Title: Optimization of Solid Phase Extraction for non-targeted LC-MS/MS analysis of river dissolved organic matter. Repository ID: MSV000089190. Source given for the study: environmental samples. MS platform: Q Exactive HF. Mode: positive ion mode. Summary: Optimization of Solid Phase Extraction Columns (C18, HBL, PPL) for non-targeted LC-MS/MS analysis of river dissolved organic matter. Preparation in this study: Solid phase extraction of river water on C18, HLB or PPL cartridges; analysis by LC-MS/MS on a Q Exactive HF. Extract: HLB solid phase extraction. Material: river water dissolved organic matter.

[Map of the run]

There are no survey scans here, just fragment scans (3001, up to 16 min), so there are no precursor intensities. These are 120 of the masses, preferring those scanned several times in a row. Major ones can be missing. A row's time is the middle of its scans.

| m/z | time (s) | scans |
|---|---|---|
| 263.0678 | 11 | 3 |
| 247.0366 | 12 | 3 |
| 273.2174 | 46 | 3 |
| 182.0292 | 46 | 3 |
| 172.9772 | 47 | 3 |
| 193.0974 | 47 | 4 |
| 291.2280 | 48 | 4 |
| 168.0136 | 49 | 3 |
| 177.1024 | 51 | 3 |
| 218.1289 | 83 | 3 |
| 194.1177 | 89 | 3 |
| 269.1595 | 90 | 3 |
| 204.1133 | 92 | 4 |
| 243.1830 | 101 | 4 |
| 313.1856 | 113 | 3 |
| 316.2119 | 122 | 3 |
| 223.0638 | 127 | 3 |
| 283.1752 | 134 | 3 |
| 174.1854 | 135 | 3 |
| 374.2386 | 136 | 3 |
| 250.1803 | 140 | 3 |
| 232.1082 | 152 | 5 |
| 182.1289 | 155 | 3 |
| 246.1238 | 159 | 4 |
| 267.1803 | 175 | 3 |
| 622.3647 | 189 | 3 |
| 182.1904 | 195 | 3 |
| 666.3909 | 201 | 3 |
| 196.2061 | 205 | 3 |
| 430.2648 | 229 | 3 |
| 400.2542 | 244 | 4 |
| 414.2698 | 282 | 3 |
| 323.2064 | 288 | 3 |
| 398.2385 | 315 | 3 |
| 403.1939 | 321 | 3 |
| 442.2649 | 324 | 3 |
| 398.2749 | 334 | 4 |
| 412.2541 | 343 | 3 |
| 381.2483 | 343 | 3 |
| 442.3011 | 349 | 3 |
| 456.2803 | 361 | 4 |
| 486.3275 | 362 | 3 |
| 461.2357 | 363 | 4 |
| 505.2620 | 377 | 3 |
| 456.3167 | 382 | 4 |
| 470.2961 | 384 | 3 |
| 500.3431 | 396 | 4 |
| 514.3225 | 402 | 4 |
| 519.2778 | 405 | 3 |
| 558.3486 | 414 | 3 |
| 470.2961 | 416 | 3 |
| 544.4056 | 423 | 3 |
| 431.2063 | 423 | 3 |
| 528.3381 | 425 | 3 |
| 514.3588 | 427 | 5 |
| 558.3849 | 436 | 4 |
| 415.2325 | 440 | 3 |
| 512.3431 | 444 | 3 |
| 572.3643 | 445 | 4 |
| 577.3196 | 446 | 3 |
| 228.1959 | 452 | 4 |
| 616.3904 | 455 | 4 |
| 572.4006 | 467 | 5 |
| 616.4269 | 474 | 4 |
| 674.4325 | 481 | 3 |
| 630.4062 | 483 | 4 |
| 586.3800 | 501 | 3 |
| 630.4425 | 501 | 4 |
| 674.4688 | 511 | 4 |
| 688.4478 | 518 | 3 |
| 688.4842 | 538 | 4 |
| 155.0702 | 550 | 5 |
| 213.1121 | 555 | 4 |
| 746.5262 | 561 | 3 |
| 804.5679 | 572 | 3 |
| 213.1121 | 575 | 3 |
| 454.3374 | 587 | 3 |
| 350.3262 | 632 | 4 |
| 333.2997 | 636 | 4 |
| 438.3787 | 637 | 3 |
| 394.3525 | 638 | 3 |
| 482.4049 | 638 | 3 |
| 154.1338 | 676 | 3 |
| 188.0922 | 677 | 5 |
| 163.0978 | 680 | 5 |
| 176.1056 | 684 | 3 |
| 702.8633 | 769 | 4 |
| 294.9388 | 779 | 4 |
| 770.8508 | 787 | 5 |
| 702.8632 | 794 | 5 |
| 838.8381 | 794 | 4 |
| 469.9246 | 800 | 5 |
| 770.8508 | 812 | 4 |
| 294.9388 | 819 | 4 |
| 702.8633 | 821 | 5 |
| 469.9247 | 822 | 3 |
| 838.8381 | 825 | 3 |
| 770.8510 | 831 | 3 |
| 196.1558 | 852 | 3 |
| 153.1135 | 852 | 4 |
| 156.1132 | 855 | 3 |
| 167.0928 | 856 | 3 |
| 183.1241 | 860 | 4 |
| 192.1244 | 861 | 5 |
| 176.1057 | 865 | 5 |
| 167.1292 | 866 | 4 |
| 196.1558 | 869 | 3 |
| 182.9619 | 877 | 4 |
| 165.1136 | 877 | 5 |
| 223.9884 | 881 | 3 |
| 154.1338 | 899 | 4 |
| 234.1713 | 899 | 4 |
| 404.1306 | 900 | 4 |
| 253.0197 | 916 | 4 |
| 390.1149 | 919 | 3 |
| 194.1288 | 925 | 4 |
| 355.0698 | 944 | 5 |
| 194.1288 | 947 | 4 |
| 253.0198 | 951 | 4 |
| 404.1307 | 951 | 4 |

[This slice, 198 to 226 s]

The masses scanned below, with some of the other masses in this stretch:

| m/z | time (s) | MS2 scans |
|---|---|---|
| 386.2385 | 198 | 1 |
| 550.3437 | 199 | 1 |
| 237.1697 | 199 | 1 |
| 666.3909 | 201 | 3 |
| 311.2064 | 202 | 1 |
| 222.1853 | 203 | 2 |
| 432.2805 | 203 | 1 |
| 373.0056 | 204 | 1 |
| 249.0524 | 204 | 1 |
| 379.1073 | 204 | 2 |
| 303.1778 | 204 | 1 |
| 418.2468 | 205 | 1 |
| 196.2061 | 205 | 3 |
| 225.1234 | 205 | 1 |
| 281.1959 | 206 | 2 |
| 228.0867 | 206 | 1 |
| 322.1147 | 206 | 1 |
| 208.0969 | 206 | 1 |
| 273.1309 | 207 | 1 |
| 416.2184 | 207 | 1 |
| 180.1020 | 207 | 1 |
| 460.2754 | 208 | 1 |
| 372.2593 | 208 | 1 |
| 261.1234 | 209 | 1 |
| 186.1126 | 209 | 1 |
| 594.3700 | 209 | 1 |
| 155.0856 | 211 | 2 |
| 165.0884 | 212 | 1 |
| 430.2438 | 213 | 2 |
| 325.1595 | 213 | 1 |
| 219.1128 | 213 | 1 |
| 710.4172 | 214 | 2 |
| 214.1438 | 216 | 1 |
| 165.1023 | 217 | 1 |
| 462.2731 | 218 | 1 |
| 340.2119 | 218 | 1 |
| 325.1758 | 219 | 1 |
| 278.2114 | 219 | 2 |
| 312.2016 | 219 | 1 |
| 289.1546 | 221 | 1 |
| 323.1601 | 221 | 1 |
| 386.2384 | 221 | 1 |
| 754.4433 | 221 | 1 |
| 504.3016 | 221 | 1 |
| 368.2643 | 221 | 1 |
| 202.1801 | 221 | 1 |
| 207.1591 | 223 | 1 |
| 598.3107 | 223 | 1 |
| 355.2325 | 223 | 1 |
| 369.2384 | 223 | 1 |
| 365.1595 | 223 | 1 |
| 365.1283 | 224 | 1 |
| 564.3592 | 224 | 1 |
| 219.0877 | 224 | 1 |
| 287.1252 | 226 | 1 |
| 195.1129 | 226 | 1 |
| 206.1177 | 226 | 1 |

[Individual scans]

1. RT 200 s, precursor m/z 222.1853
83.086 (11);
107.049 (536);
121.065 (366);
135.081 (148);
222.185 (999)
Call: Composition C14H24NO+; not identified further. Confidence 1.00.
Assigned peaks:
222.185: precursor
135.081: C9H11O+ loss of C5H13N
121.065: C8H9O+ loss of C6H15N
107.049: C7H7O+ loss of C7H17N

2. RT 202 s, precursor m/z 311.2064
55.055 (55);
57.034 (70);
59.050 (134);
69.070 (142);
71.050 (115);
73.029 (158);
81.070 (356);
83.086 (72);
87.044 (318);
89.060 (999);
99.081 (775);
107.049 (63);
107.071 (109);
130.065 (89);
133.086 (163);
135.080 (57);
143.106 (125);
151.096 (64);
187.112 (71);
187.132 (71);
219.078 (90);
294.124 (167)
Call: Likely formula C14H30O7 ([M+H]+, ion C14H31O7+). Confidence 0.96.
Assigned peaks:
151.096: C6H15O4+ loss of C8H16O3
143.106: C8H15O2+
135.080: C9H11O+
133.086: C6H13O3+ loss of C8H18O4
107.071: C4H11O3+
107.049: C7H7O+
99.081: C6H11O+
89.060: C4H9O2+
87.044: C4H7O2+
83.086: C6H11+
81.070: C6H9+
73.029: C3H5O2+
71.050: C4H7O+
69.070: C5H9+
59.050: C3H7O+
57.034: C3H5O+
55.055: C4H7+
Ranked candidates for C14H30O7 [M+H]+:
CCC(CO)(COCCO)COCCOCCOCCO (in silico) (0.16)
CCC(CO)(CO)COCCOCCOCCOCCO (0.07)
not listed (0.77)

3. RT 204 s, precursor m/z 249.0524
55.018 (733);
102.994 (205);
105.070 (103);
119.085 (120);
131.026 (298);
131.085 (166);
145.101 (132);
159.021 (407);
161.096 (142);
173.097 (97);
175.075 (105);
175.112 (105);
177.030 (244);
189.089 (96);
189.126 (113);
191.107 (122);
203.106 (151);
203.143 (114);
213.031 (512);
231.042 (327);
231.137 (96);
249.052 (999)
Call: Ion formula probably C9H14O6P+. This scan alone may not settle the call. Confidence 0.78.
Assigned peaks:
249.052: precursor
231.042: C9H12O5P+ loss of H2O
213.031: C9H10O4P+ loss of 2 H2O
159.021: C6H8O3P+ loss of C3H6O3
119.085: C9H11+ loss of H3O6P
105.070: C8H9+ loss of CH5O6P
55.018: C3H3O+ loss of C6H11O5P

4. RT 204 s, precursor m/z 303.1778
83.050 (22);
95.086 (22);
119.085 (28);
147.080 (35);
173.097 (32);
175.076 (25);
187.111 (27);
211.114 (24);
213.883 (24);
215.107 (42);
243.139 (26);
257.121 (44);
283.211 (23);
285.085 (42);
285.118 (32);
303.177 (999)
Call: Composition C13H28NaO6+; not identified further. This ion alone may not settle the call.

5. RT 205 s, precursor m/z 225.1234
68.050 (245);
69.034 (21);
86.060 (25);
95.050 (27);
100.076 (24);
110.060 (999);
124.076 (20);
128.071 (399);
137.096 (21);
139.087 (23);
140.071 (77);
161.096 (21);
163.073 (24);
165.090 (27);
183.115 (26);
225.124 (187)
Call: Likely formula C11H16N2O3 ([M+H]+, ion C11H17N2O3+). Confidence 0.94.
Assigned peaks:
225.124: precursor
140.071: C7H10NO2+ loss of C4H7NO
128.071: C6H10NO2+ loss of C5H7NO
110.060: C6H8NO+ loss of C5H9NO2
68.050: C4H6N+ loss of C7H11NO3

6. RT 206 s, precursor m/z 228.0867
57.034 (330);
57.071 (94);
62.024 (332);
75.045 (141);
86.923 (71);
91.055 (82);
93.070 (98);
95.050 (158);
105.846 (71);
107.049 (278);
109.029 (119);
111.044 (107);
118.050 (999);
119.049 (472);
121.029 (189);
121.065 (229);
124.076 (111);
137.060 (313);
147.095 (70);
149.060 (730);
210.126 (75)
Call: Likely formula C10H13NO5 ([M+H]+, ion C10H14NO5+). Confidence 1.00.
Assigned peaks:
149.060: C9H9O2+ loss of CH5NO3
137.060: C8H9O2+ loss of C2H5NO3
124.076: C7H10NO+ loss of C3H4O4
121.065: C8H9O+ loss of C2H5NO4
121.029: C7H5O2+ loss of C3H9NO3
119.049: C8H7O+ loss of C2H7NO4
118.050: C4H8NO3+ loss of C6H6O2
111.044: C6H7O2+ loss of C4H7NO3
109.029: C6H5O2+ loss of C4H9NO3
107.049: C7H7O+ loss of C3H7NO4
95.050: C6H7O+ loss of C4H7NO4
93.070: C7H9+ loss of C3H5NO5
91.055: C7H7+ loss of C3H7NO5
75.045: C3H7O2+ loss of C7H7NO3
62.024: CH4NO2+ loss of C9H10O3
57.071: C4H9+ loss of C6H5NO5
57.034: C3H5O+ loss of C7H9NO4
Ranked candidates for C10H13NO5 [M+H]+:
[2-hydroxy-3-(2-hydroxyphenoxy)propyl] carbamate, NC(=O)OCC(O)COc1ccccc1O (0.48)
not listed (0.52)

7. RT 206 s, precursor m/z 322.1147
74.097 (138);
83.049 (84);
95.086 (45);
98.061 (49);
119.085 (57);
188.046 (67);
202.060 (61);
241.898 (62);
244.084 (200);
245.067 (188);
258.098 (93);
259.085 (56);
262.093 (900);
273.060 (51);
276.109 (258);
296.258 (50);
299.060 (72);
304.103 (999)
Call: Precursor loses CH2O2 to 276.109, C2H4O2 to 262.093. Low-mass fragments fit 119.085 C9H11+, 83.049 C5H7O+, 74.097 C4H12N+. Formula: undetermined. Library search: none.

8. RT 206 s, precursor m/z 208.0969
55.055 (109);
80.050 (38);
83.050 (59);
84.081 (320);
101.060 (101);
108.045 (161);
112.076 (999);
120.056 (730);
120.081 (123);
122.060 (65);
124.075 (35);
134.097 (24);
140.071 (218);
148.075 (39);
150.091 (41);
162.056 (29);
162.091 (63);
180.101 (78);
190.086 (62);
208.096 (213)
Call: Composition C11H14NO3+; not identified further. Confidence 0.99.
Assigned peaks:
208.096: precursor
190.086: C11H12NO2+ loss of H2O
180.101: C10H14NO2+ loss of CO
162.091: C10H12NO+ loss of CH2O2
150.091: C9H12NO+ loss of C2H2O2
140.071: C7H10NO2+ loss of C4H4O
120.081: C8H10N+ loss of C3H4O3
112.076: C6H10NO+ loss of C5H4O2
108.045: C6H6NO+ loss of C5H8O2
101.060: C5H9O2+ loss of C6H5NO
84.081: C5H10N+ loss of C6H4O3
83.050: C5H7O+ loss of C6H7NO2
55.055: C4H7+ loss of C7H7NO3

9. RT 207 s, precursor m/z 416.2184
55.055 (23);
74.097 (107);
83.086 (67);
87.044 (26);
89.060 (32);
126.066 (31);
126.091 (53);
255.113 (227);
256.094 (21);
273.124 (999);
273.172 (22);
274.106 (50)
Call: Low-mass fragments fit 83.086 C6H11+. Formula candidates: C22H30N3O5+ 0.46. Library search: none.

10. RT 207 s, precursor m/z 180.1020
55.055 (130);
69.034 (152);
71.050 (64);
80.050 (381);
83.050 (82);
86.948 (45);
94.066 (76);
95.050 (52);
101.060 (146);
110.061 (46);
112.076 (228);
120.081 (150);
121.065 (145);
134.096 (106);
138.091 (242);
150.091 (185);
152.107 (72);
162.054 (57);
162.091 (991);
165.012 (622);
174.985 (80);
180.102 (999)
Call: Composition C10H14NO2+; not identified further. Confidence 0.99.
Assigned peaks:
180.102: precursor
162.091: C10H12NO+ loss of H2O
152.107: C9H14NO+ loss of CO
150.091: C9H12NO+ loss of CH2O
138.091: C8H12NO+ loss of C2H2O
134.096: C9H12N+ loss of CH2O2
121.065: C8H9O+ loss of C2H5NO
120.081: C8H10N+ loss of C2H4O2
112.076: C6H10NO+ loss of C4H4O
110.061: C6H8NO+ loss of C4H6O
101.060: C5H9O2+ loss of C5H5N
95.050: C6H7O+ loss of C4H7NO
94.066: C6H8N+ loss of C4H6O2
83.050: C5H7O+ loss of C5H7NO
80.050: C5H6N+ loss of C5H8O2
71.050: C4H7O+ loss of C6H7NO
69.034: C4H5O+ loss of C6H9NO
55.055: C4H7+ loss of C6H7NO2

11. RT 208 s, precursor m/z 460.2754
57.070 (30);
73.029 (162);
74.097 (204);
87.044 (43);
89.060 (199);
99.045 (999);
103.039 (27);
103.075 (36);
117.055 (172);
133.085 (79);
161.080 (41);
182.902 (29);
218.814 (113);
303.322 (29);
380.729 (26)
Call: Composition C19H42NO11+; not identified further. Confidence 0.92.
Assigned peaks:
161.080: C7H13O4+
133.085: C6H13O3+
117.055: C5H9O3+
99.045: C5H7O2+
89.060: C4H9O2+
87.044: C4H7O2+
73.029: C3H5O2+

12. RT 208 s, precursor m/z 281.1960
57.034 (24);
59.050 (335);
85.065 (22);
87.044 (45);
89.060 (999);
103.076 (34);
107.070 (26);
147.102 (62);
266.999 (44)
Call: Likely formula C13H28O6 ([M+H]+, ion C13H29O6+). Confidence 0.92.
Assigned peaks:
147.102: C7H15O3+ loss of C6H14O3
89.060: C4H9O2+ loss of C9H20O4
87.044: C4H7O2+
59.050: C3H7O+
Ranked candidates for C13H28O6 [M+H]+:
CC(O)COC(C)COC(C)COCCOCCO (in silico) (0.06)
CC(CO)OCC(C)OCC(C)OCCOCCO (in silico) (0.06)
OCCCOCCCOCCCOCCOCCO (in silico) (0.03)
not listed (0.85)

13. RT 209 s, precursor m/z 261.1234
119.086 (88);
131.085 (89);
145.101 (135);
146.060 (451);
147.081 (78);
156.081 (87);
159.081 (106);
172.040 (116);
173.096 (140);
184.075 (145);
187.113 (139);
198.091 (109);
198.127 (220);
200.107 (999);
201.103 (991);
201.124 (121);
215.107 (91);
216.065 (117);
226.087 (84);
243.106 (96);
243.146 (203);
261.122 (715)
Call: Precursor loses C2H4O2 to 201.103. Low-mass fragments fit 156.081 C11H10N+, 146.060 C9H8NO+, 145.101 C11H13+, 131.085 C10H11+, 119.086 C9H11+. Formula: undetermined. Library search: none.

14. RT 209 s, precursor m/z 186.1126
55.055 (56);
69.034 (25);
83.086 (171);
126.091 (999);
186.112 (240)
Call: Composition C9H16NO3+; not identified further. Confidence 0.99.
Assigned peaks:
186.112: precursor
126.091: C7H12NO+ loss of C2H4O2
83.086: C6H11+ loss of C3H5NO3
55.055: C4H7+ loss of C5H9NO3

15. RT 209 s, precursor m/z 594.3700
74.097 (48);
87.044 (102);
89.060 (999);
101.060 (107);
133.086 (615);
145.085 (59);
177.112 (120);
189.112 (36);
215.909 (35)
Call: Likely formula C25H52O14 ([M+NH4]+, ion C25H56NO14+). Confidence 0.97.
Assigned peaks:
177.112: C8H17O4+
145.085: C7H13O3+
133.086: C6H13O3+
101.060: C5H9O2+
89.060: C4H9O2+
87.044: C4H7O2+
Ranked candidates for C25H52O14 [M+NH4]+:
OCCOCCOCCOCCOCCOCCOCC(O)COCCOCCOCCOCCOCCO (in silico) (0.07)
OCCOCCOCCOCCOCCOCCOCCOCCOCCOCCOCCOCC(O)CO (in silico) (0.05)
COC(O)COCCOCCOCCOCCOCCOCCOCCOCCOCCOCCOCCO (0.04)
OCCOCCOCCOCCOCCOCCOCCOCC(O)COCCOCCOCCOCCO (in silico) (0.03)
not listed (0.81)

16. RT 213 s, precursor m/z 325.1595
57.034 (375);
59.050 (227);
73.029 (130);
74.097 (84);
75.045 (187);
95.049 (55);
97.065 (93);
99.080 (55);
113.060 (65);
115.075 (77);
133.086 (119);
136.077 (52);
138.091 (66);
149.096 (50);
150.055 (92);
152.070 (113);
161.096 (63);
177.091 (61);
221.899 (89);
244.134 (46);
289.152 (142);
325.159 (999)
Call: Low-mass fragments fit 152.070 C8H10NO2+, 150.055 C8H8NO2+, 138.091 C8H12NO+, 133.086 C6H13O3+, 115.075 C6H11O2+, 113.060 C6H9O2+, 99.080 C6H11O+, 97.065 C6H9O+, 95.049 C6H7O+, 74.097 C4H12N+, 73.029 C3H5O2+. Possible markers: 133.086 (polyethylene glycol unit). Formula: undetermined. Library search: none.

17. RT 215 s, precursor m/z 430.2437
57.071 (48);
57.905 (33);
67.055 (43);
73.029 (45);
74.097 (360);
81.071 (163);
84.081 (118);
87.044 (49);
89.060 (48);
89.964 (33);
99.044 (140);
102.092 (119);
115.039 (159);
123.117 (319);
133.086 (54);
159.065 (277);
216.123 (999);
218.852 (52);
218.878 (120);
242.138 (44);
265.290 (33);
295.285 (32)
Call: Tentatively COC(=O)CCC(=O)OCCN1C(C)(C)CC(OC(=O)CCC(=O)OC)CC1(C)C or a related isomer (C21H35NO8, [M+H]+). Confidence 0.51.
Assigned peaks:
216.123: C10H18NO4+
159.065: C7H11O4+
133.086: C6H13O3+
123.117: C9H15+
115.039: C5H7O3+
102.092: C5H12NO+
99.044: C5H7O2+
89.060: C4H9O2+
87.044: C4H7O2+
84.081: C5H10N+
81.071: C6H9+
74.097: C4H12N+
73.029: C3H5O2+
67.055: C5H7+
57.071: C4H9+

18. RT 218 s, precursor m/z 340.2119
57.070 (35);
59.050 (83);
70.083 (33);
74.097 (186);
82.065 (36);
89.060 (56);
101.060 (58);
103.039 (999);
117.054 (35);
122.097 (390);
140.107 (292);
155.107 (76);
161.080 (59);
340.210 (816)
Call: Low-mass fragments fit 155.107 C9H15O2+, 122.097 C8H12N+, 103.039 C4H7O3+, 101.060 C5H9O2+, 89.060 C4H9O2+. Formula candidates: C18H30NO5+ 0.45. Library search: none.

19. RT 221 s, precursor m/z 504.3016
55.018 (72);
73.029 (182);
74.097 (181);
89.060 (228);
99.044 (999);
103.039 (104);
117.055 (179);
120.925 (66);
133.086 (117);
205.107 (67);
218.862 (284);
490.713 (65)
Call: Likely formula C21H42O12 ([M+NH4]+, ion C21H46NO12+). Confidence 0.89.
Assigned peaks:
205.107: C9H17O5+
133.086: C6H13O3+
117.055: C5H9O3+
103.039: C4H7O3+
99.044: C5H7O2+
89.060: C4H9O2+
73.029: C3H5O2+
55.018: C3H3O+
Ranked candidates for C21H42O12 [M+NH4]+:
O=C(O)CCOCCOCCOCCOCCOCCOCCOCCOCCOCCO (0.26)
O=C(CCOCCOCCOCCOCCOCCOCCOCCOCCO)OCCO (in silico) (0.07)
not listed (0.67)

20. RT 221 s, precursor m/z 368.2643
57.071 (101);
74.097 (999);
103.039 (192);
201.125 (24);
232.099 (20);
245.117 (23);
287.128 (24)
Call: Formula candidates: C17H38NO7+ 0.64. Under C17H38NO7+: fragment formulas: 103.039 C4H7O3+, 57.071 C4H9+. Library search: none.

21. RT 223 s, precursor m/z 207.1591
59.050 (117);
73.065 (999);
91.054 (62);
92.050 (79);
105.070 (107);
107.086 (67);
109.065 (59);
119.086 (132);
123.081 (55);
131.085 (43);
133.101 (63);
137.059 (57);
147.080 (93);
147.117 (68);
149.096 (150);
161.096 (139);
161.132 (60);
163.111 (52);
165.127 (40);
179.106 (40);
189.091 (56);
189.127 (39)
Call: Likely formula C10H22O4 ([M+H]+, ion C10H23O4+). Confidence 0.80.
Assigned peaks:
123.081: C8H11O+
119.086: C9H11+
109.065: C7H9O+
107.086: C8H11+
105.070: C8H9+
91.054: C7H7+
73.065: C4H9O+ loss of C6H14O3
59.050: C3H7O+ loss of C7H16O3

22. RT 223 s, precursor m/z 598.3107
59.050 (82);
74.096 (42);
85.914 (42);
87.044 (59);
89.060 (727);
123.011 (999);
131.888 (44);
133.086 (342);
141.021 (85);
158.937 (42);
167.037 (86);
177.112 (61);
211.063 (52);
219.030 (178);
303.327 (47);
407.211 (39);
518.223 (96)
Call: Low-mass fragments fit 89.060 C4H9O2+, 87.044 C4H7O2+, 59.050 C3H7O+. Possible markers: 89.060 (polyethylene glycol unit). Formula: undetermined. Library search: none.

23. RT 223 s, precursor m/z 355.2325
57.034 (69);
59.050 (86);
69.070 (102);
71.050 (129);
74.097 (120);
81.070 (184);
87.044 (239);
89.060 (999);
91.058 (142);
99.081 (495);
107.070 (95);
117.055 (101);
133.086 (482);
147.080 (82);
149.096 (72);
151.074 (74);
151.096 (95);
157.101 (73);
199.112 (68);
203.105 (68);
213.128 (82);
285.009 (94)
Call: Likely formula C16H34O8 ([M+H]+, ion C16H35O8+). Confidence 0.95.
Assigned peaks:
157.101: C12H13+
151.096: C6H15O4+
149.096: C10H13O+
147.080: C10H11O+
133.086: C6H13O3+
117.055: C5H9O3+
107.070: C4H11O3+
99.081: C6H11O+
89.060: C4H9O2+
87.044: C4H7O2+
81.070: C6H9+
71.050: C4H7O+
69.070: C5H9+
59.050: C3H7O+
57.034: C3H5O+
Ranked candidates for C16H34O8 [M+H]+:
CCC(CO)(COCCOCCO)COCCOCCOCCO (in silico) (0.11)
OCCOCCOCCOCCCCOCCOCCOCCO (0.05)
not listed (0.84)

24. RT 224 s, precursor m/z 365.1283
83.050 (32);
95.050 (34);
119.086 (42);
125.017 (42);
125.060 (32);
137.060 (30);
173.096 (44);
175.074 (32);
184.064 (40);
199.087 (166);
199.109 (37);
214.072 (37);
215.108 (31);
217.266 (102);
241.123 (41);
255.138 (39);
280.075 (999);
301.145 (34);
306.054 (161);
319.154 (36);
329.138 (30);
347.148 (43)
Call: Likely formula C16H20N4O4S ([M+H]+, ion C16H21N4O4S+). Confidence 0.96. Class: Pyridines and derivatives.
Assigned peaks:
306.054: C13H12N3O4S+ loss of C3H9N
280.075: C12H14N3O3S+ loss of C4H7NO
184.064: C5H14NO4S+ loss of C11H7N3
173.096: C12H13O+ loss of C4H8N4O3S
125.017: C5H5N2S+
119.086: C9H11+
Ranked candidates for C16H20N4O4S [M+H]+:
COc1cccc(Nc2ccncc2S(=O)(=O)NC(=O)NC(C)C)c1 (0.13)
4'-hydroxy torasemide, Cc1cc(Nc2ccncc2S(=O)(=O)NC(=O)NC(C)C)ccc1O (0.06)
not listed (0.81)

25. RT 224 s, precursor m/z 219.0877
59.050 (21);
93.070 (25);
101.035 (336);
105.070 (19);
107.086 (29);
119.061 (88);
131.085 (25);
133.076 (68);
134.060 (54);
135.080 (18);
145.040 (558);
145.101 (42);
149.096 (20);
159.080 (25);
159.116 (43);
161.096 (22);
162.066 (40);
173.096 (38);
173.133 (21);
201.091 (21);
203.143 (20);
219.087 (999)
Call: Likely formula C10H10N4O2 ([M+H]+, ion C10H11N4O2+). Confidence 0.85.
Assigned peaks:
219.087: precursor
162.066: C8H8N3O+ loss of C2H3NO
145.040: C8H5N2O+ loss of C2H6N2O
134.060: C8H8NO+ loss of C2H3N3O
133.076: C8H9N2+ loss of C2H2N2O2
119.061: C7H7N2+ loss of C3H4N2O2
107.086: C8H11+ loss of C2N4O2
101.035: C3H5N2O2+ loss of C7H6N2
93.070: C7H9+ loss of C3H2N4O2
Ranked candidates for C10H10N4O2 [M+H]+:
COc1nc(Nc2ccccc2)[nH]c(=O)n1 (in silico) (0.10)
4-methoxy-6-phenoxy-1,3,5-triazin-2-amine, COc1nc(N)nc(Oc2ccccc2)n1 (0.04)
not listed (0.86)

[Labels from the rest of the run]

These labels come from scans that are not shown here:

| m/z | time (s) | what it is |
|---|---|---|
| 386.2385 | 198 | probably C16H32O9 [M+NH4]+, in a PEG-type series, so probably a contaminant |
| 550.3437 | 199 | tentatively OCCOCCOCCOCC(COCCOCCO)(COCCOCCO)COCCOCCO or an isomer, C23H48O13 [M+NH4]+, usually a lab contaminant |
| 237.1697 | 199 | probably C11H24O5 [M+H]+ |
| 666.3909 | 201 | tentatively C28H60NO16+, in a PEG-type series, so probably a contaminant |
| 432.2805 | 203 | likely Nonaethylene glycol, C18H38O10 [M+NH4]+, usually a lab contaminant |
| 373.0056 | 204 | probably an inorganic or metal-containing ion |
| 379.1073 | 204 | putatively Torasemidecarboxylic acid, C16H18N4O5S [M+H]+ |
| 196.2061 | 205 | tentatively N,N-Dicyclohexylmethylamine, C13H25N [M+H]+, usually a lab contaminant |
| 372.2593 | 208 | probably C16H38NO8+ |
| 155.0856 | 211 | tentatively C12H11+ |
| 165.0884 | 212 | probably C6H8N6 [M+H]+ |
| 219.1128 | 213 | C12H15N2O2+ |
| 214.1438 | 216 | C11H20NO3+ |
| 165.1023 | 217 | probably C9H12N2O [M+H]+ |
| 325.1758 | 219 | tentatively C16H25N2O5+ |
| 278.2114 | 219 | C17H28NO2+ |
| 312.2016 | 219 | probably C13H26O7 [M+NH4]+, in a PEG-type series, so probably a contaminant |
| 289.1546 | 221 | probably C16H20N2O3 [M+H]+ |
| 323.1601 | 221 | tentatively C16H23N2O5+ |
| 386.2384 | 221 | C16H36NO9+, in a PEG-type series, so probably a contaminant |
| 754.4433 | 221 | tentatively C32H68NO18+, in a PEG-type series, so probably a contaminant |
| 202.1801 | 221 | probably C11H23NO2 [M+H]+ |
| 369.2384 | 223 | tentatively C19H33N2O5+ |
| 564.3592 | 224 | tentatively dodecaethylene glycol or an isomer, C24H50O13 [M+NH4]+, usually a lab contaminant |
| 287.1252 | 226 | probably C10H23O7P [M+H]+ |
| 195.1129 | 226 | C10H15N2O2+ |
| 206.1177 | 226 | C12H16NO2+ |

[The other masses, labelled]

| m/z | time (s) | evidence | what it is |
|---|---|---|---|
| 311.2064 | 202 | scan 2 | probably C14H30O7 [M+H]+ |
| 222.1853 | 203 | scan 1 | C14H24NO+ |
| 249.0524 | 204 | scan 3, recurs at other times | tentatively C9H14O6P+ (perhaps background, or a peak's tail) |
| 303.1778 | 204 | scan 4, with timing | probably [M+Na]+ of the molecule that gives 281.1959 (C13H28O6) |
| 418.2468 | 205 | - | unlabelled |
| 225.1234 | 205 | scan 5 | probably C11H16N2O3 [M+H]+ |
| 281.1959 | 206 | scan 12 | probably C13H28O6 [M+H]+ |
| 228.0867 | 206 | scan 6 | probably C10H13NO5 [M+H]+ |
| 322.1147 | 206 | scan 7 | unlabelled |
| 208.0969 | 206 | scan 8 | C11H14NO3+ |
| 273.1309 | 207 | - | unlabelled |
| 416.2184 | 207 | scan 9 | unlabelled |
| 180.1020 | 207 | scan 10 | C10H14NO2+ |
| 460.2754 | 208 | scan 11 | C19H42NO11+ |
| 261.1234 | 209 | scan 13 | unlabelled |
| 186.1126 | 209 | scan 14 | C9H16NO3+ |
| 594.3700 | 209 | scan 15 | probably C25H52O14 [M+NH4]+, in a PEG-type series, so probably a contaminant |
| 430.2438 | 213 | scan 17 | tentatively COC(=O)CCC(=O)OCCN1C(C)(C)CC(OC(=O)CCC(=O)OC)CC1(C)C or an isomer, C21H35NO8 [M+H]+, usually a lab contaminant |
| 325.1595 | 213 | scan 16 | unlabelled |
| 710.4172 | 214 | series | probably a PEG-type polymer or detergent, one of a series 44.026 Da apart in neutral mass |
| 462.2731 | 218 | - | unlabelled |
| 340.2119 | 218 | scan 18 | unlabelled |
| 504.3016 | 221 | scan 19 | probably C21H42O12 [M+NH4]+ |
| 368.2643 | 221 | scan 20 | unlabelled |
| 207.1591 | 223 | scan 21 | probably C10H22O4 [M+H]+ |
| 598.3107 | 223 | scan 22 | unlabelled |
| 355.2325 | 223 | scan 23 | probably C16H34O8 [M+H]+ |
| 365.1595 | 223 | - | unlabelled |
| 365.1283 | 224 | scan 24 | probably C16H20N4O4S [M+H]+ |
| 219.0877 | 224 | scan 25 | probably C10H10N4O2 [M+H]+ |

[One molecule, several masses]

- At 206 s, 2 masses probably come from one molecule, C13H28O6: 281.1959 [M+H]+ and 303.1778 [M+Na]+.